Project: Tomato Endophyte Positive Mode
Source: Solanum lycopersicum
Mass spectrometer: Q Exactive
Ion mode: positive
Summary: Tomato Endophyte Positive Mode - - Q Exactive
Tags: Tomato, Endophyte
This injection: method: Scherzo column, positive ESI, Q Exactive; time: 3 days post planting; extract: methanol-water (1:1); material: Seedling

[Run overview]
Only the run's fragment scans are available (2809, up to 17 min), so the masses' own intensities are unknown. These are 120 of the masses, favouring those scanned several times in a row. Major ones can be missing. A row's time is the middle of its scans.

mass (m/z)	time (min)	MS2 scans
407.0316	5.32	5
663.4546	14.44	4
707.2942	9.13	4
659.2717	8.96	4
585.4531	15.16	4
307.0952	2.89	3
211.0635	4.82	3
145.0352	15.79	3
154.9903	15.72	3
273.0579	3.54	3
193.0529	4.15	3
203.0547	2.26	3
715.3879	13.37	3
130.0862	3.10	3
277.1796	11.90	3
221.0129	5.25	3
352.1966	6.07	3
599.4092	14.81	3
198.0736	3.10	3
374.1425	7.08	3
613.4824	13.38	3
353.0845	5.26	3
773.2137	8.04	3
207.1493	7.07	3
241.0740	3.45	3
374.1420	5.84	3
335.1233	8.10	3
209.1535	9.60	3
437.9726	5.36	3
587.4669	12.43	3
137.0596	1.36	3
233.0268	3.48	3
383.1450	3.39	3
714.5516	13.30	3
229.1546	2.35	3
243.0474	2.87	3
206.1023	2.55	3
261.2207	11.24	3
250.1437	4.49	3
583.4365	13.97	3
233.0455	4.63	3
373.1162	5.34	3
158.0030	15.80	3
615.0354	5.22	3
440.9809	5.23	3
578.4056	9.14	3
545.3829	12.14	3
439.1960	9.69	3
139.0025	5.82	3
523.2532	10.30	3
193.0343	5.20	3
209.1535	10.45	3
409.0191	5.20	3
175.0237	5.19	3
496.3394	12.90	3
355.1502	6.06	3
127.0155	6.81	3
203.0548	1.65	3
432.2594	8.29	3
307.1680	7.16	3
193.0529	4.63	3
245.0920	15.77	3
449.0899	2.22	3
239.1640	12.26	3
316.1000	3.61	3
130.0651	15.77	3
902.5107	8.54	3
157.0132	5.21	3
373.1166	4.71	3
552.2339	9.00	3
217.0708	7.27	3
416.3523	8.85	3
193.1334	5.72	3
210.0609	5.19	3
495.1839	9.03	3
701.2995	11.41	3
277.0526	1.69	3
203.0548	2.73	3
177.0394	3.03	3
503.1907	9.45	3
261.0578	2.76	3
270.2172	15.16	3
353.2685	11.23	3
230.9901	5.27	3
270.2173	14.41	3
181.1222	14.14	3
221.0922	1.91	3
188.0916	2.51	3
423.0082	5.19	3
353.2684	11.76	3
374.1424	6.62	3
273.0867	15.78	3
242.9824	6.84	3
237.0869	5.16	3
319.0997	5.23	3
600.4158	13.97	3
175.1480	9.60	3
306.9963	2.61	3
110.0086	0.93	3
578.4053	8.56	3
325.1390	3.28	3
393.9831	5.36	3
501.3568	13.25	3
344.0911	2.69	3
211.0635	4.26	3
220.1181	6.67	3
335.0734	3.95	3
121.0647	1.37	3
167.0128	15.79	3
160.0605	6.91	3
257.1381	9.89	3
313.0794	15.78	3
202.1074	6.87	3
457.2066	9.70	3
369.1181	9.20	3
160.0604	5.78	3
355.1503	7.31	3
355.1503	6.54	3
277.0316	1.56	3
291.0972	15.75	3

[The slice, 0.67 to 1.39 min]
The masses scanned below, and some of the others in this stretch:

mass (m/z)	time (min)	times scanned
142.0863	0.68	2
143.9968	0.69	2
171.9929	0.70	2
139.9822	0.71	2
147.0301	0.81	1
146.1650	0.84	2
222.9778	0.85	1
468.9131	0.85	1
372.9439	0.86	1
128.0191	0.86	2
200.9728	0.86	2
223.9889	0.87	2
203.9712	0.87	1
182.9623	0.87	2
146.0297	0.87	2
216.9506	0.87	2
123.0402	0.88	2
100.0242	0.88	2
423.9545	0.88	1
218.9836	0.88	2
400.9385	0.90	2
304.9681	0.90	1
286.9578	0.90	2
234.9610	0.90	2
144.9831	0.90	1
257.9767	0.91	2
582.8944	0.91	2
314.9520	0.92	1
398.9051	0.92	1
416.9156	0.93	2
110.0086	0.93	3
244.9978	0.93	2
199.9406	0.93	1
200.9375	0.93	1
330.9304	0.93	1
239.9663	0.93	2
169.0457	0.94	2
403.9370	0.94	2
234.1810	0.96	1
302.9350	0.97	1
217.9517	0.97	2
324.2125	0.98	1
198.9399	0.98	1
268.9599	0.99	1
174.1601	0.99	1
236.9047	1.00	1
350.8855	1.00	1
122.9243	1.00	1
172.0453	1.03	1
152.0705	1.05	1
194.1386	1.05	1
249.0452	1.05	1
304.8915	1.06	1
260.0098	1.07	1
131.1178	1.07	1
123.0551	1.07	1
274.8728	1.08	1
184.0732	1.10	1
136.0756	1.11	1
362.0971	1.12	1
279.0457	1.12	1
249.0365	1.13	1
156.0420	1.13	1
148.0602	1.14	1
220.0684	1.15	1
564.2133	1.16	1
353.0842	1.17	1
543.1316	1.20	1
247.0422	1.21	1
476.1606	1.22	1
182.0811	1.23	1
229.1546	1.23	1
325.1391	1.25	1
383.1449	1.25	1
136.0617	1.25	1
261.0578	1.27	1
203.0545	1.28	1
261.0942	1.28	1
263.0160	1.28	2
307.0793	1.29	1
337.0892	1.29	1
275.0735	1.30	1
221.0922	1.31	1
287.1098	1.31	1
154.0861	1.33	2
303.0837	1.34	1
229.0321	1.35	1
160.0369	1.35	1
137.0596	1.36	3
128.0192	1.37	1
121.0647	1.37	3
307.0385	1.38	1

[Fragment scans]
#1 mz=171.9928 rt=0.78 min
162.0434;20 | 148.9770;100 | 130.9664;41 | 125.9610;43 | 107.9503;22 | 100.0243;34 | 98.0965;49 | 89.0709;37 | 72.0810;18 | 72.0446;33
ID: Likely iron adduct ion: FeC4H8N2O2+. A better scan would help confirm this. Estimated probability 0.88.

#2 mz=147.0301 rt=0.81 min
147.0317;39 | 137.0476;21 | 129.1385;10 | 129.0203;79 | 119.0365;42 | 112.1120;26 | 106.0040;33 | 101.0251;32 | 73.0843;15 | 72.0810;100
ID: Mass differences fit H2O to 129.0203, CH2O2 to 101.0251. No formula scored well. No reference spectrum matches.

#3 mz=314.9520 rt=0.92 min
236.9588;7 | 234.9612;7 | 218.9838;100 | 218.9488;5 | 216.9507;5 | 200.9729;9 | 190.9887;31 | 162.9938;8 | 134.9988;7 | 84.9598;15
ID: Likely inorganic or metal-containing ion. Estimated probability 0.80.

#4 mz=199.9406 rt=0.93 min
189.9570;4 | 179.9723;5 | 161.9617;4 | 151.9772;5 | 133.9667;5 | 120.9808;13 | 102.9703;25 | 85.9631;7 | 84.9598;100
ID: Likely inorganic or metal-containing ion. Estimated probability 0.80.

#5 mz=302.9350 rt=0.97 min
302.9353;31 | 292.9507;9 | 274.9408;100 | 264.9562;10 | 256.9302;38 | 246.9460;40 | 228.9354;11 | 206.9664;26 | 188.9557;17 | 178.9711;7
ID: Likely inorganic or metal-containing ion. Estimated probability 0.80.

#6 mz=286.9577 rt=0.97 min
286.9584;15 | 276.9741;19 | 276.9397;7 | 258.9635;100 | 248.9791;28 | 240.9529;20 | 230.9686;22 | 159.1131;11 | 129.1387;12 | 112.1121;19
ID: Likely inorganic or metal-containing ion. Estimated probability 0.80.

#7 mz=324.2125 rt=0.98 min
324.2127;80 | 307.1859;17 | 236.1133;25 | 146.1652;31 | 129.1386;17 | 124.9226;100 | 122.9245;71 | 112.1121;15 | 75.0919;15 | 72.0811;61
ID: Mass differences fit NH3 to 307.1859. Low-mass fragments fit 146.1652 C7H20N3+, 129.1386 C7H17N2+, 112.1121 C7H14N+, 75.0919 C3H11N2+, 72.0811 C4H10N+. No formula scored well. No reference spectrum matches.

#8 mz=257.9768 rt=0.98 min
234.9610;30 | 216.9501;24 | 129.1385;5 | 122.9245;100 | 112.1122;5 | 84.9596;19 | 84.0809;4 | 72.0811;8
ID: Likely inorganic or metal-containing ion. Estimated probability 0.80.

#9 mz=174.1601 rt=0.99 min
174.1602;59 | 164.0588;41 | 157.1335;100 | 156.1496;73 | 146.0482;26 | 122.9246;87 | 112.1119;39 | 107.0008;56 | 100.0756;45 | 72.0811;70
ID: Ion C8H20N3O+, likely [M+H]+ of C8H19N3O; structure open. Estimated probability 0.88.
Peak formulas, by exact mass: 72.0811 = C4H10N+ (C4H10N2O lost) | 100.0756 = C5H10NO+ (C3H10N2 lost) | 112.1119 = C7H14N+ (CH6N2O lost) | 156.1496 = C8H18N3+ (H2O lost) | 157.1335 = C8H17N2O+ (NH3 lost) | 174.1602 = C8H20N3O+ precursor

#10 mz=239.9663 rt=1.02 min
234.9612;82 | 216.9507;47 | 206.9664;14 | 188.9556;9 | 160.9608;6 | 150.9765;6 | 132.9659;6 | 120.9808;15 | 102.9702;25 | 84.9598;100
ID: Likely inorganic or metal-containing ion. Estimated probability 0.80.

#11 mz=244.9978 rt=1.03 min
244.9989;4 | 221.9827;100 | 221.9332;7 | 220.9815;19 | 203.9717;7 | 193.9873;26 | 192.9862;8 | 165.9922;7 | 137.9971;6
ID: Likely inorganic or metal-containing ion. Estimated probability 0.80.

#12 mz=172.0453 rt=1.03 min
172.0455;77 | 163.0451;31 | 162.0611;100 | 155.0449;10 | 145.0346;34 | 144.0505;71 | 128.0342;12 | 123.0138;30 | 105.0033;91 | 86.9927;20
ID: Mass differences fit HCN to 145.0346, CO to 144.0505. No formula scored well. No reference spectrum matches.

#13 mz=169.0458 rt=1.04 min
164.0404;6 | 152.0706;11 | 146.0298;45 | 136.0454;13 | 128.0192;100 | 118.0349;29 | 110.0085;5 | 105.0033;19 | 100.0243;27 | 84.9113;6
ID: Likely magnesium adduct ion: MgC5H9N2O3+. Estimated probability 0.93.

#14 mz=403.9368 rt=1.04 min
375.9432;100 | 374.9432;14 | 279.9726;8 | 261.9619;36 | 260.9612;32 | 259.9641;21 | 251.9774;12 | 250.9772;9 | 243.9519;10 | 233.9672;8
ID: Likely inorganic or metal-containing ion. Estimated probability 0.80.

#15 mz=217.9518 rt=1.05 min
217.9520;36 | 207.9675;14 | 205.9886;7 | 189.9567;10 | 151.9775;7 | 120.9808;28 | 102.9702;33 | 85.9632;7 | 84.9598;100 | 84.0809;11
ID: Likely inorganic or metal-containing ion. Estimated probability 0.80.

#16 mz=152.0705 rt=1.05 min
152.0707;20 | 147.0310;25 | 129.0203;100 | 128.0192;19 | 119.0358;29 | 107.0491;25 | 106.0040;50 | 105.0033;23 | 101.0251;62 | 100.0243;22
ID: Best ion formula, uncertain: C8H10NO2+.

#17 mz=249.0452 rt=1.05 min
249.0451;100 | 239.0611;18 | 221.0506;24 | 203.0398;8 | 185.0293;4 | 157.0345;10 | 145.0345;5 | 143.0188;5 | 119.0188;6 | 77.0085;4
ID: Mass differences fit CO to 221.0506, CH2O2 to 203.0398, CH2O2 + H2O to 185.0293. No formula scored well. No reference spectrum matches.

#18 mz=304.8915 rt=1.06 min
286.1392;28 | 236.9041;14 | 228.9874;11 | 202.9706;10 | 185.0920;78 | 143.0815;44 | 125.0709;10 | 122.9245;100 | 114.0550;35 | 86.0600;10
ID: Likely inorganic or metal-containing ion. A better scan would help confirm this. Estimated probability 0.78.

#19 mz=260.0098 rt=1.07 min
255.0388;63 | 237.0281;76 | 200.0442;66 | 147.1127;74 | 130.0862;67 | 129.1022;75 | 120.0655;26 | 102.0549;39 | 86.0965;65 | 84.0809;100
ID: No formula scored well. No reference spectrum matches.

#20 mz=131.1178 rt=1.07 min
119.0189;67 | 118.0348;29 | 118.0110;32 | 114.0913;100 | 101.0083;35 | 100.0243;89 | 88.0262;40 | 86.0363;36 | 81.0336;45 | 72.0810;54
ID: The ion is C6H15N2O+. Possibly formed in the source. Some main peaks are unassigned, so the spectrum may be mixed.

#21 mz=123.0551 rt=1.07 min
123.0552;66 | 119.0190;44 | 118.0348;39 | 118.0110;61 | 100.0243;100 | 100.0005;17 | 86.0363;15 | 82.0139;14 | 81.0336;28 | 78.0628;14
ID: Best ion formula, uncertain: C6H7N2O+. Some main peaks are unassigned, so the spectrum may be mixed.

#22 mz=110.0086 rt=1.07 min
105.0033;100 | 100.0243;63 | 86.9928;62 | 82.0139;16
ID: Likely magnesium adduct ion: MgC3H4NO2+. Estimated probability 0.96.

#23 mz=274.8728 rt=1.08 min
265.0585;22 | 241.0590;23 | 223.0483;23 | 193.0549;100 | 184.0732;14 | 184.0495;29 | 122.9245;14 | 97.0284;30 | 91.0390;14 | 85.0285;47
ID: No formula scored well. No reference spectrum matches.

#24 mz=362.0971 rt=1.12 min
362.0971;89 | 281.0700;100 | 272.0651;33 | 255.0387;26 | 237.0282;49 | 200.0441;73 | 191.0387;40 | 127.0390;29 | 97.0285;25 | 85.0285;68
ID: Mass differences fit C6H10O5 to 200.0441. Low-mass fragments fit 127.0390 C6H7O3+, 97.0285 C5H5O2+, 85.0285 C4H5O2+. No formula scored well. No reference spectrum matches.

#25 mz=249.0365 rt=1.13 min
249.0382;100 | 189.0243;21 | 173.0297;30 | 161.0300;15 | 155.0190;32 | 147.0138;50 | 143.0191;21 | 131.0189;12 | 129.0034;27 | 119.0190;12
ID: Best ion formula, uncertain: C10H10NaO6+. This ion alone may not settle the call. Some main peaks are unassigned, so the spectrum may be mixed.

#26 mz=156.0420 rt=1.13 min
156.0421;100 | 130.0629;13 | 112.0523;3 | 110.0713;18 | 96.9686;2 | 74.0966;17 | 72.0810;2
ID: Best ion formula, uncertain: C5H11KNO2+. This ion alone may not settle the call.

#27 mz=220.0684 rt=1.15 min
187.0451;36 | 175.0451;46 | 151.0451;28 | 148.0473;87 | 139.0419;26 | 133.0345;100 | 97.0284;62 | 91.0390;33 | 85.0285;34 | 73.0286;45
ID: Low-mass fragments fit 97.0284 C5H5O2+, 91.0390 C3H7O3+, 85.0285 C4H5O2+, 73.0286 C3H5O2+. No formula scored well. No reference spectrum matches.

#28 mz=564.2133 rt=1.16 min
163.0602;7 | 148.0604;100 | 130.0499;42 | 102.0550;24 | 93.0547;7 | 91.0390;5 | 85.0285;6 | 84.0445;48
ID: Low-mass fragments fit 163.0602 C6H11O5+, 148.0604 C5H10NO4+, 130.0499 C5H8NO3+, 102.0550 C4H8NO2+, 93.0547 C3H9O3+, 85.0285 C4H5O2+, 84.0445 C4H6NO+. Commonly read as 84.0445 (glutamate or glutamine fragment), though other structures fit. No formula scored well. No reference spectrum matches.

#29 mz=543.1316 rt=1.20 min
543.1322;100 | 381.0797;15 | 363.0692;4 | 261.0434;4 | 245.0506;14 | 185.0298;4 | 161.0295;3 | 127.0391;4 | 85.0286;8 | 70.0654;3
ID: Mass differences fit C6H10O5 to 381.0797, C6H12O6 to 363.0692. Low-mass fragments fit 127.0391 C6H7O3+, 85.0286 C4H5O2+, 70.0654 C4H8N+. Commonly read as 70.0654 (proline immonium), though other structures fit. No formula scored well. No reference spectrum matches.

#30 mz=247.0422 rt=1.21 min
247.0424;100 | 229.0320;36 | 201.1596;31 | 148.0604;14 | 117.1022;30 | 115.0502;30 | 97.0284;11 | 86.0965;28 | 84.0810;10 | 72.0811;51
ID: Mass differences fit H2O to 229.0320. Low-mass fragments fit 115.0502 C4H7N2O2+, 97.0284 C5H5O2+. No formula scored well. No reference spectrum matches.

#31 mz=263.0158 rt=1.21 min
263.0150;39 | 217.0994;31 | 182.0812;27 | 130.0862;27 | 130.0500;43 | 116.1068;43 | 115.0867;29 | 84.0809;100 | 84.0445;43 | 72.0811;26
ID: Low-mass fragments fit 130.0500 C5H8NO3+, 84.0445 C4H6NO+. Commonly read as 84.0445 (glutamate or glutamine fragment), though other structures fit. No formula scored well. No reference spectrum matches.

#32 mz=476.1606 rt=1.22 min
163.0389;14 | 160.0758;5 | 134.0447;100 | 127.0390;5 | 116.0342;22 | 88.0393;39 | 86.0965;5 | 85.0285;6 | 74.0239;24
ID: Best ion formula, uncertain: C16H30NO15+. This ion alone may not settle the call. Estimated probability 0.61.
Peak formulas, by exact mass: 74.0239 = C2H4NO2+ | 85.0285 = C4H5O2+ | 86.0965 = C5H12N+ | 88.0393 = C3H6NO2+ | 116.0342 = C4H6NO3+ | 127.0390 = C6H7O3+ | 134.0447 = C4H8NO4+ | 160.0758 = C10H10NO+ | 163.0389 = C9H7O3+

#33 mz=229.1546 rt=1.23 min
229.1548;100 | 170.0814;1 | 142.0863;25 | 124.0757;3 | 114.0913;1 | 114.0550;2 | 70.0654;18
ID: Tentatively Tmap, CC(C(=O)N1CCCC1C(=O)[O-])[N+](C)(C)C (C11H21N2O3, [M]+). Estimated probability 0.69. Class: Carboxylic acids and derivatives.
Ranked candidates for C11H20N2O3 [M]+: Tmap, CC(C(=O)N1CCCC1C(=O)[O-])[N+](C)(C)C, p=0.69 | other, p=0.31
Peak formulas, by exact mass: 70.0654 = C4H8N+ (C7H13NO3 lost) | 114.0550 = C5H8NO2+ (C6H13NO lost) | 114.0913 = C6H12NO+ (C5H9NO2 lost) | 124.0757 = C7H10NO+ (C4H11NO2 lost) | 142.0863 = C7H12NO2+ (C4H9NO lost) | 170.0814 = C8H12NO3+ (C3H9N lost) | 229.1548 = C11H21N2O3+ precursor

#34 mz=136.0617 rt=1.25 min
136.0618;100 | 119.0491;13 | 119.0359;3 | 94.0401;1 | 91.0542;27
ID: The ion is C5H6N5+.

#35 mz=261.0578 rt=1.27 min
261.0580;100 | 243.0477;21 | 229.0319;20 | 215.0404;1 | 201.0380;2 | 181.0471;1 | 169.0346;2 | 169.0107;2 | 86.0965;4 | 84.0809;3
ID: Mass differences fit H2O to 243.0477, CH4O to 229.0319. No formula scored well. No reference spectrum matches.

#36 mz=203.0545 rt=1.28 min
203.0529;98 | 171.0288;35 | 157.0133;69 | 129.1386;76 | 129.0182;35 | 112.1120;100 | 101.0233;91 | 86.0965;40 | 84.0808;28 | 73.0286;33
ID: Mass differences fit CH4O to 171.0288, C2H6O to 157.0133. Low-mass fragments fit 157.0133 C6H5O5+, 129.0182 C5H5O4+, 101.0233 C4H5O3+, 73.0286 C3H5O2+. No formula scored well. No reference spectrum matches.

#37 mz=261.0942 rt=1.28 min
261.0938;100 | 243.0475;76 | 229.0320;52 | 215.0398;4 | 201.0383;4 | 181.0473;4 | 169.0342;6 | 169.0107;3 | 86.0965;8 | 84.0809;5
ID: Low-mass fragments fit 86.0965 C5H12N+, 84.0809 C5H10N+. No formula scored well. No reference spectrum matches.

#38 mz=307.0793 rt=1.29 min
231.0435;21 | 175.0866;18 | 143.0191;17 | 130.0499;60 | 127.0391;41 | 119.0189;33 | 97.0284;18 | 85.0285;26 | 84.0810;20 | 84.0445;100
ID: Low-mass fragments fit 130.0499 C5H8NO3+, 127.0391 C6H7O3+, 97.0284 C5H5O2+, 85.0285 C4H5O2+, 84.0810 C5H10N+, 84.0445 C4H6NO+. Commonly read as 84.0810 (lysine or pipecolate immonium), 84.0445 (glutamate or glutamine fragment), though other structures fit. No formula scored well. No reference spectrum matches.

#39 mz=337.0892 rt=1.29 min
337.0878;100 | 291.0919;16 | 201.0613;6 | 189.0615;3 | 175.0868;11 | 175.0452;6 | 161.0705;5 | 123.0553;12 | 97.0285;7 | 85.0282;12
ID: Low-mass fragments fit 123.0553 C6H7N2O+, 97.0285 C5H5O2+, 85.0282 C4H5O2+. No formula scored well. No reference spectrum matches.

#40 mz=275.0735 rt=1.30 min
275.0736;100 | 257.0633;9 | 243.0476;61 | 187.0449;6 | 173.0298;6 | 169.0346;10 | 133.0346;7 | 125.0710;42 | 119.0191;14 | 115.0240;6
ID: Ion C9H16NaO8+, likely [M+Na]+ of C9H16O8; structure open. Estimated probability 0.92.
Peak formulas, by exact mass: 169.0346 = C4H9O7+ (C5H7NaO lost) | 187.0449 = C4H11O8+ (C5H5Na lost) | 243.0476 = C8H12NaO7+ (CH4O lost) | 257.0633 = C9H14NaO7+ (H2O lost) | 275.0736 = C9H16NaO8+ precursor

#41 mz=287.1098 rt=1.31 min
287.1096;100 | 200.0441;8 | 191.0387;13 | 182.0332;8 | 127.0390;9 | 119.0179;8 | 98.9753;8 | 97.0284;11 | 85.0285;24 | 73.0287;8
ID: Low-mass fragments fit 97.0284 C5H5O2+, 85.0285 C4H5O2+, 73.0287 C3H5O2+. No formula scored well. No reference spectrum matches.

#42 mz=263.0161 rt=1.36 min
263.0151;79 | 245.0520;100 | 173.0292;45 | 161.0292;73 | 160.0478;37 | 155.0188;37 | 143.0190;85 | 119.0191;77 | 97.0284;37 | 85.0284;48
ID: Low-mass fragments fit 97.0284 C5H5O2+, 85.0284 C4H5O2+. No formula scored well. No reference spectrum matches.

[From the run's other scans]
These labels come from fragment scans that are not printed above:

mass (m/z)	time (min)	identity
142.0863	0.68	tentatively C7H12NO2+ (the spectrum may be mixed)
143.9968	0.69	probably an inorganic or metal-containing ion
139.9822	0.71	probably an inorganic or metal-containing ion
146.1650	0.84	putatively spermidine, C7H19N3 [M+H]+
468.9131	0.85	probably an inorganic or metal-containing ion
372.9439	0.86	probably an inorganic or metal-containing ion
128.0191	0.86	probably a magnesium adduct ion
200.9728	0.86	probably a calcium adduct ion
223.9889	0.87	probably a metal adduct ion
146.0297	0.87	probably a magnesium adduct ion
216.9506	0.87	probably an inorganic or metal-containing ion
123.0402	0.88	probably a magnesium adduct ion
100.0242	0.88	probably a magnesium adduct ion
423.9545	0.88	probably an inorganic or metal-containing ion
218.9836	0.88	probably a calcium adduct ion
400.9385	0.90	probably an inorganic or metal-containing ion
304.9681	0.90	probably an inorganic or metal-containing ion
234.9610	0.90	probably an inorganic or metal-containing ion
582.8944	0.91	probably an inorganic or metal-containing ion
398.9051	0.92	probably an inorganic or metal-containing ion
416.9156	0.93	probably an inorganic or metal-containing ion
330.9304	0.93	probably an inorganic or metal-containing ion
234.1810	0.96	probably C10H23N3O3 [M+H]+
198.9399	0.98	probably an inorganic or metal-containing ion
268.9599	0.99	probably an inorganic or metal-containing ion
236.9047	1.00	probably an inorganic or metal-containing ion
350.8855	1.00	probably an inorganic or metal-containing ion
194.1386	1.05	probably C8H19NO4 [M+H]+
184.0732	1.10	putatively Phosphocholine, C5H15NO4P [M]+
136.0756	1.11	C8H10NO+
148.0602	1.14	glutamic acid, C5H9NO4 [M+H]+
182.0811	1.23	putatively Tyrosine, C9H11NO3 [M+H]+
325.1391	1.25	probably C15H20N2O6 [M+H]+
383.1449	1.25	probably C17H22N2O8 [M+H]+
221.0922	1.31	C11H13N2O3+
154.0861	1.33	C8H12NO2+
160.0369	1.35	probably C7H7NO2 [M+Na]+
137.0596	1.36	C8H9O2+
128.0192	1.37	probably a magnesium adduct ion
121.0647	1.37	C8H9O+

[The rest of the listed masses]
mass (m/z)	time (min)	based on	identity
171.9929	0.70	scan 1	probably an iron adduct ion
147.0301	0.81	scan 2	no label
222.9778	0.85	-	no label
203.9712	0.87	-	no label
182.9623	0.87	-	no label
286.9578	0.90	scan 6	probably an inorganic or metal-containing ion
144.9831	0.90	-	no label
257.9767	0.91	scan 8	probably an inorganic or metal-containing ion
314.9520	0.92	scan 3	probably an inorganic or metal-containing ion
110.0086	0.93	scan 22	probably a magnesium adduct ion
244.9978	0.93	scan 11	probably an inorganic or metal-containing ion
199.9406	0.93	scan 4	probably an inorganic or metal-containing ion
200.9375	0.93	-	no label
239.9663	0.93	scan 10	probably an inorganic or metal-containing ion
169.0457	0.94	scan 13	probably a magnesium adduct ion
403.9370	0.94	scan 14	probably an inorganic or metal-containing ion
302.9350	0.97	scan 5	probably an inorganic or metal-containing ion
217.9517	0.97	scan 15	probably an inorganic or metal-containing ion
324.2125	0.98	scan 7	no label
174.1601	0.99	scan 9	probably C8H19N3O [M+H]+
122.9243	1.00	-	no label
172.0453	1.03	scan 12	no label
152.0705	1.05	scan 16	tentatively C8H10NO2+
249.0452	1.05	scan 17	no label
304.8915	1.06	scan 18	probably an inorganic or metal-containing ion
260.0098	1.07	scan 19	no label
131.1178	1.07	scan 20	probably C6H15N2O+ (the spectrum may be mixed)
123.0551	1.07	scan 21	tentatively C6H7N2O+ (the spectrum may be mixed)
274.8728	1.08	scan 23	no label
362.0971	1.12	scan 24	no label
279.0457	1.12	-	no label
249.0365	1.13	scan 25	tentatively C10H10NaO6+ (the spectrum may be mixed)
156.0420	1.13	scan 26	tentatively C5H11KNO2+
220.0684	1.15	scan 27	no label
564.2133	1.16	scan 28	no label
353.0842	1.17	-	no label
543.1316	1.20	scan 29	no label
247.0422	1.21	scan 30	no label
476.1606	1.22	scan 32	tentatively C16H30NO15+
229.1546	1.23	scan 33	tentatively Tmap, C11H21N2O3 [M]+
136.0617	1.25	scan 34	probably C5H6N5+
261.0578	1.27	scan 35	no label
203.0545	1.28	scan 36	no label
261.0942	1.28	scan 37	no label
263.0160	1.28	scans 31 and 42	no label
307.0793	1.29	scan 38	no label
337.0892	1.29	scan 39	no label
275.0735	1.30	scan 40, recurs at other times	probably C9H16O8 [M+Na]+ (perhaps background, or a peak's tail)
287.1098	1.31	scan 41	no label
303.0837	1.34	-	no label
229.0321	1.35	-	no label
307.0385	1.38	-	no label